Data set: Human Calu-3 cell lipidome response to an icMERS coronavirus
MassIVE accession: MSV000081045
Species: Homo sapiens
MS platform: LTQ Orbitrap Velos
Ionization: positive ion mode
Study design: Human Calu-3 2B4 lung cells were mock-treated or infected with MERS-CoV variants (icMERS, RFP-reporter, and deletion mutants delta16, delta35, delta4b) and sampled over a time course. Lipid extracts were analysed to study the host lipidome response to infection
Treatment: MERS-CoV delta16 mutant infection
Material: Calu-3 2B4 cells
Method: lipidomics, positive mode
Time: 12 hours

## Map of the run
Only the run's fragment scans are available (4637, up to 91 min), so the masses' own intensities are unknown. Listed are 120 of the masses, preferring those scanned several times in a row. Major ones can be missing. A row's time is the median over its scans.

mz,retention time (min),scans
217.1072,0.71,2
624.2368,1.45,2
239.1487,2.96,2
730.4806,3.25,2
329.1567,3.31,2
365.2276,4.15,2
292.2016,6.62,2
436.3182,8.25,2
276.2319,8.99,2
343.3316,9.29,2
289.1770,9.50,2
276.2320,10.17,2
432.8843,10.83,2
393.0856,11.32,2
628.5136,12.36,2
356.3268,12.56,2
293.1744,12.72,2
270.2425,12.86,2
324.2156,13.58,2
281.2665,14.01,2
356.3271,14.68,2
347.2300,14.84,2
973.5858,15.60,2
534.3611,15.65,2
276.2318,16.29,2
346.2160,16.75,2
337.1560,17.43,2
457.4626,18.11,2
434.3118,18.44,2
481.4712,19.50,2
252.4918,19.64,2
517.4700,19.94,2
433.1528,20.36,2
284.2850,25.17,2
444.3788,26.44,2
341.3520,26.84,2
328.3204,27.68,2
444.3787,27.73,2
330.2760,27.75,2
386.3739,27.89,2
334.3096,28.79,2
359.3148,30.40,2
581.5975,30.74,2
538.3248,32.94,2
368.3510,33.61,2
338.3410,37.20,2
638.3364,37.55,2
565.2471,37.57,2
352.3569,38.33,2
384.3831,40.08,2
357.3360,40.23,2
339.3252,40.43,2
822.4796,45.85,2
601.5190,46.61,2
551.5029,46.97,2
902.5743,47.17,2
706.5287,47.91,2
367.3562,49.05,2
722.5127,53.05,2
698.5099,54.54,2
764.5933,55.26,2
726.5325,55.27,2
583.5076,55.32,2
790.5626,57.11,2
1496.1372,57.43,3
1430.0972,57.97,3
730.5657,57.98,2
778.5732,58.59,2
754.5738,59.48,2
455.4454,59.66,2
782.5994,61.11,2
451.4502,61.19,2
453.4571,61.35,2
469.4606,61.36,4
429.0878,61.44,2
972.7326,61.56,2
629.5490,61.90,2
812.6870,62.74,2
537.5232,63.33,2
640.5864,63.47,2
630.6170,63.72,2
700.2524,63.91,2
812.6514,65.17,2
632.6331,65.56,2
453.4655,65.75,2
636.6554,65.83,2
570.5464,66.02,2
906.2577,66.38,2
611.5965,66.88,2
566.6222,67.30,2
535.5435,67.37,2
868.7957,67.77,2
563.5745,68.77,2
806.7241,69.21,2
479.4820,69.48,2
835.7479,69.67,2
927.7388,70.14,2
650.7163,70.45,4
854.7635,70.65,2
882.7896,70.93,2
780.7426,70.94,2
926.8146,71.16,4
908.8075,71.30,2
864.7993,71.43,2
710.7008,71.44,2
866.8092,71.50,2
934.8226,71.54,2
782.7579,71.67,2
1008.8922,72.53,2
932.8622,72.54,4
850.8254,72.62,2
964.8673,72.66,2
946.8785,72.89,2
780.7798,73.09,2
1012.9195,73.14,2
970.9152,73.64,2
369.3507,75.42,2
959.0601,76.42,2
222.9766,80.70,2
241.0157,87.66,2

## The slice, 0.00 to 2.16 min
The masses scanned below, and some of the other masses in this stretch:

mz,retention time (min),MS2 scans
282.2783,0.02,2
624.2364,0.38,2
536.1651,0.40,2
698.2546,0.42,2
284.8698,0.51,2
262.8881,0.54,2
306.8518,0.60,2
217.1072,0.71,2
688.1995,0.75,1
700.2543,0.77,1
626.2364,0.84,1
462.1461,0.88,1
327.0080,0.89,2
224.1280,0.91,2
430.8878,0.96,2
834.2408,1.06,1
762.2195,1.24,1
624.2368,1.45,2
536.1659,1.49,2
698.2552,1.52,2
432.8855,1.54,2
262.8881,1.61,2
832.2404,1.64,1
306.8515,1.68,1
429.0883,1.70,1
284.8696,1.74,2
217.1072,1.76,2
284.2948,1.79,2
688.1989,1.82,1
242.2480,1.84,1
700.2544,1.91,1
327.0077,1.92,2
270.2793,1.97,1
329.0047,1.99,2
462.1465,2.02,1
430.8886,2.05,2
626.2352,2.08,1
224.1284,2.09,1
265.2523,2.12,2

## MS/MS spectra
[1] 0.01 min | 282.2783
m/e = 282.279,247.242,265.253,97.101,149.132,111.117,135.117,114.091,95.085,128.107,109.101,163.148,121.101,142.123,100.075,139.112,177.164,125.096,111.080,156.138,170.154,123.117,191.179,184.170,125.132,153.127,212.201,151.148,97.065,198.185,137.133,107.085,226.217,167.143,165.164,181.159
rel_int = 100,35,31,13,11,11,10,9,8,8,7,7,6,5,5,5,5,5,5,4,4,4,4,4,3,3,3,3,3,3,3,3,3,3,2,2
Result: C18H35NO, seen as [M+H]+: FA 18:1 amide.
Peak assignments:
282.279 C18H36NO+ precursor
265.253 C18H33O+
247.242 C18H31+
226.217 C14H28NO+
212.201 C13H26NO+
198.185 C12H24NO+
184.170 C11H22NO+
181.159 C12H21O+
170.154 C10H20NO+
167.143 C11H19O+
165.164 C12H21+
156.138 C9H18NO+
153.127 C10H17O+
151.148 C11H19+
149.132 C11H17+
142.123 C8H16NO+
139.112 C9H15O+
137.133 C10H17+
135.117 C10H15+
128.107 C7H14NO+
125.132 C9H17+
125.096 C8H13O+
123.117 C9H15+
121.101 C9H13+
114.091 C6H12NO+
111.117 C8H15+
111.080 C7H11O+
109.101 C8H13+
107.085 C8H11+
100.075 C5H10NO+
97.101 C7H13+
97.065 C6H9O+
95.085 C7H11+

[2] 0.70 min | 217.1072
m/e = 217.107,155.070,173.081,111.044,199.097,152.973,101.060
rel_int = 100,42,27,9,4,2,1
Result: Formula C10H16O5 ([M+H]+), rings plus double bonds: 3. No structure assigned.
Peak assignments:
217.107 C10H17O5+ precursor
199.097 C10H15O4+
173.081 C8H13O4+
155.070 C8H11O3+
111.044 C6H7O2+

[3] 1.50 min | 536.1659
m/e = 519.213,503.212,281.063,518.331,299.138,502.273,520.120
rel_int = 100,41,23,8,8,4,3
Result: Likely siloxane background ion. This scan alone may not settle the call.

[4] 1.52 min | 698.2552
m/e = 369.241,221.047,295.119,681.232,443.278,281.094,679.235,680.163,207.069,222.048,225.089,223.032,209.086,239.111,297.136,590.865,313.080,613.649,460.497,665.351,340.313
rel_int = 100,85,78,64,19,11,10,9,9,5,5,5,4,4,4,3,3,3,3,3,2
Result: Likely siloxane background ion. This scan alone may not settle the call.

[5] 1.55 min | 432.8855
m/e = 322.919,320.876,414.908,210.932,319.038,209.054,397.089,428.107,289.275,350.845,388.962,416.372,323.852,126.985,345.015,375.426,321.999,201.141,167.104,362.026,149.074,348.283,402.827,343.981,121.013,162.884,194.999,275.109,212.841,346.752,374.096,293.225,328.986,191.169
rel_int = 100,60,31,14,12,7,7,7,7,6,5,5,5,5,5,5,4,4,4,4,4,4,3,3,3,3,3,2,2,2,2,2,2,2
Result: Likely inorganic or metal-containing ion. This scan alone may not settle the call.

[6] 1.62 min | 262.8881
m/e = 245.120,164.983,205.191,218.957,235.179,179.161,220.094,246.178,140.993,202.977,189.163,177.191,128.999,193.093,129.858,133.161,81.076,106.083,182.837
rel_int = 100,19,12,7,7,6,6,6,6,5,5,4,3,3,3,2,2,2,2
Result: Likely inorganic or metal-containing ion. This scan alone may not settle the call.

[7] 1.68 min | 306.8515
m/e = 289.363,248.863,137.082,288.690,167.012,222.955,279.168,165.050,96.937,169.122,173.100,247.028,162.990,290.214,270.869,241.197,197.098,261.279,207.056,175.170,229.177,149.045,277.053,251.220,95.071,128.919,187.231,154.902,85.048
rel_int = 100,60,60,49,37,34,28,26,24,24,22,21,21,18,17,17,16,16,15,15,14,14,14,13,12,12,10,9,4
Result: Likely inorganic or metal-containing ion. This scan alone may not settle the call.

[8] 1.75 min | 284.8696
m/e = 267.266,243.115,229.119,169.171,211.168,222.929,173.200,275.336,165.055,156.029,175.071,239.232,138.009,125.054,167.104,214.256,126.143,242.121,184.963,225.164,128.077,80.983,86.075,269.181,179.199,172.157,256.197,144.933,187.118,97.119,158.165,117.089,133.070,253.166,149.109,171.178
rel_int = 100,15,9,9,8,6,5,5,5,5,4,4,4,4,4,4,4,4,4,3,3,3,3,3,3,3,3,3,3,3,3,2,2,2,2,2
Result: Likely inorganic or metal-containing ion. This scan alone may not settle the call.

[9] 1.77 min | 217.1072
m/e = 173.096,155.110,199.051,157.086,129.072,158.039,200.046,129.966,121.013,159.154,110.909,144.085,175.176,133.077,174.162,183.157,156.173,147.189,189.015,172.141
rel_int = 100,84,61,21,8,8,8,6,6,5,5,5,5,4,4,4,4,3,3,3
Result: Best ion formula, uncertain: C10H17O5+. This scan alone may not settle the call. Much of the strong signal is not assigned to this ion.

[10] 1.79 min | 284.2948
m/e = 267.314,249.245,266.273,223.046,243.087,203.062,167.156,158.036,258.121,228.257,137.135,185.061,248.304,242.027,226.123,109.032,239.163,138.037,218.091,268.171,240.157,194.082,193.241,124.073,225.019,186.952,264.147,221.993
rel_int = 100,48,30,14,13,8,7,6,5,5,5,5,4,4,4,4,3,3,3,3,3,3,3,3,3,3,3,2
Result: Best ion formula, uncertain: C18H38NO+.

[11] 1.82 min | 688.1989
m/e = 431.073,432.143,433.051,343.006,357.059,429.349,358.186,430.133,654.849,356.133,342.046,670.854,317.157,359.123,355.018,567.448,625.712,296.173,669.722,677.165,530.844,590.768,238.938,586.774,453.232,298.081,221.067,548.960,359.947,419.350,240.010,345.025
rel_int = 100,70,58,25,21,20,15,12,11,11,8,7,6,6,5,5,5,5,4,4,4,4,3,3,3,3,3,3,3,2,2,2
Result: Ranked ion formulas (unconfirmed): C34H35NNaO13+, score 0.15.

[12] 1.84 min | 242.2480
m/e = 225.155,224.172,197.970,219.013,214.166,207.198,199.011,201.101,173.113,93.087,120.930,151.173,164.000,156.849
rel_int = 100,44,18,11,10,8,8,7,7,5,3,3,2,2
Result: Best ion formula, uncertain: C15H32NO+. This scan alone may not settle the call. Much of the strong signal is not assigned to this ion.

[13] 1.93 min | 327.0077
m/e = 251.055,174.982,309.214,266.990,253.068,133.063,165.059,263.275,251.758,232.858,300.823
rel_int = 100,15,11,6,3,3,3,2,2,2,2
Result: Composition C9H19Cl3O4P+; not identified further. This scan alone may not settle the call. Much of the strong signal is not assigned to this ion.

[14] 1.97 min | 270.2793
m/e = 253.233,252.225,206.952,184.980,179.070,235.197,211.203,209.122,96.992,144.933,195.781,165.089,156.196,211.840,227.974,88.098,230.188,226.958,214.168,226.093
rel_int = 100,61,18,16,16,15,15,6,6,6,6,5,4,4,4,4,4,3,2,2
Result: Best ion formula, uncertain: C17H36NO+. This scan alone may not settle the call. Much of the strong signal is not assigned to this ion.

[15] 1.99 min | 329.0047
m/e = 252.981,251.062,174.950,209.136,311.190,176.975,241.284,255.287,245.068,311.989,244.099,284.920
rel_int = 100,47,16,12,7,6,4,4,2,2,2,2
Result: Likely inorganic or metal-containing ion. This scan alone may not settle the call.

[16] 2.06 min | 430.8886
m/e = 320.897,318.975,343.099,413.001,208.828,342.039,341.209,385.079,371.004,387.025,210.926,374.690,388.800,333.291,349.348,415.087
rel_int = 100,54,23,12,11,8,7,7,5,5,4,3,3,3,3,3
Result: Likely inorganic or metal-containing ion. This scan alone may not settle the call.

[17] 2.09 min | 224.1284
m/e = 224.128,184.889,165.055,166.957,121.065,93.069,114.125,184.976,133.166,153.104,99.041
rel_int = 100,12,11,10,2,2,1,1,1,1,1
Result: Best ion formula, uncertain: C12H18NO3+. The call may need more than this one scan.

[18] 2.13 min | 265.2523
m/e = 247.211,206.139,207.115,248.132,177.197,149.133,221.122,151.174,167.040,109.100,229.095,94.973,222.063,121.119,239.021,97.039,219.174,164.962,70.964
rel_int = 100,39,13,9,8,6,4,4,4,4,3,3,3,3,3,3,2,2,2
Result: Composition C18H33O+; not identified further. This scan alone may not settle the call. Much of the strong signal is not assigned to this ion.

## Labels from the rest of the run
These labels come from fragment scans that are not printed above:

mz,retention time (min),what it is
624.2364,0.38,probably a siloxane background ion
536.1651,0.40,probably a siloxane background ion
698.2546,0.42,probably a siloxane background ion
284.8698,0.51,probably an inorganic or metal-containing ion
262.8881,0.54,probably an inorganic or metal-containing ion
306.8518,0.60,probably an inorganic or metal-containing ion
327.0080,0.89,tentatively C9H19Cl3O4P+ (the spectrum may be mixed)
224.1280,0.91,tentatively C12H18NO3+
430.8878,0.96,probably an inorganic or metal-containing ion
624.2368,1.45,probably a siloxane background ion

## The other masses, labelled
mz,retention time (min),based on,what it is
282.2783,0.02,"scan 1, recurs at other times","putatively FA 18:1 amide, C18H35NO [M+H]+, usually a lab contaminant (perhaps background, or a peak's tail)"
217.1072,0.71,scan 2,probably C10H16O5 [M+H]+
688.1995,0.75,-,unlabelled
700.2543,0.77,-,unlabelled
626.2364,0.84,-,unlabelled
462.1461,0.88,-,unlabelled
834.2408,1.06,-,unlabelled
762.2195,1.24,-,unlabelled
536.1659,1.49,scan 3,probably a siloxane background ion
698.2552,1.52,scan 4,probably a siloxane background ion
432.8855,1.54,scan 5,probably an inorganic or metal-containing ion
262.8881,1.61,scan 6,probably an inorganic or metal-containing ion
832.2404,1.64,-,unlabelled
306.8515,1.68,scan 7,probably an inorganic or metal-containing ion
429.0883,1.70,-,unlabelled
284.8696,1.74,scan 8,probably an inorganic or metal-containing ion
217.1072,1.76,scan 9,tentatively C10H17O5+ (the spectrum may be mixed)
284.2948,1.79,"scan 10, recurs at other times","tentatively C18H38NO+ (perhaps background, or a peak's tail)"
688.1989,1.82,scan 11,unlabelled
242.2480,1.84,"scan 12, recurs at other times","tentatively C15H32NO+ (the spectrum may be mixed) (perhaps background, or a peak's tail)"
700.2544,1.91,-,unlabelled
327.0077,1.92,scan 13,probably C9H19Cl3O4P+ (the spectrum may be mixed)
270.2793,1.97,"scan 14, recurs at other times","tentatively C17H36NO+ (the spectrum may be mixed) (perhaps background, or a peak's tail)"
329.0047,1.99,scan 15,probably an inorganic or metal-containing ion
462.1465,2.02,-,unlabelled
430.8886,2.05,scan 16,probably an inorganic or metal-containing ion
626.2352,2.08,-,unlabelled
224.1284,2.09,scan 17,tentatively C12H18NO3+
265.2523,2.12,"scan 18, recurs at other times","probably C18H33O+ (the spectrum may be mixed) (perhaps background, or a peak's tail)"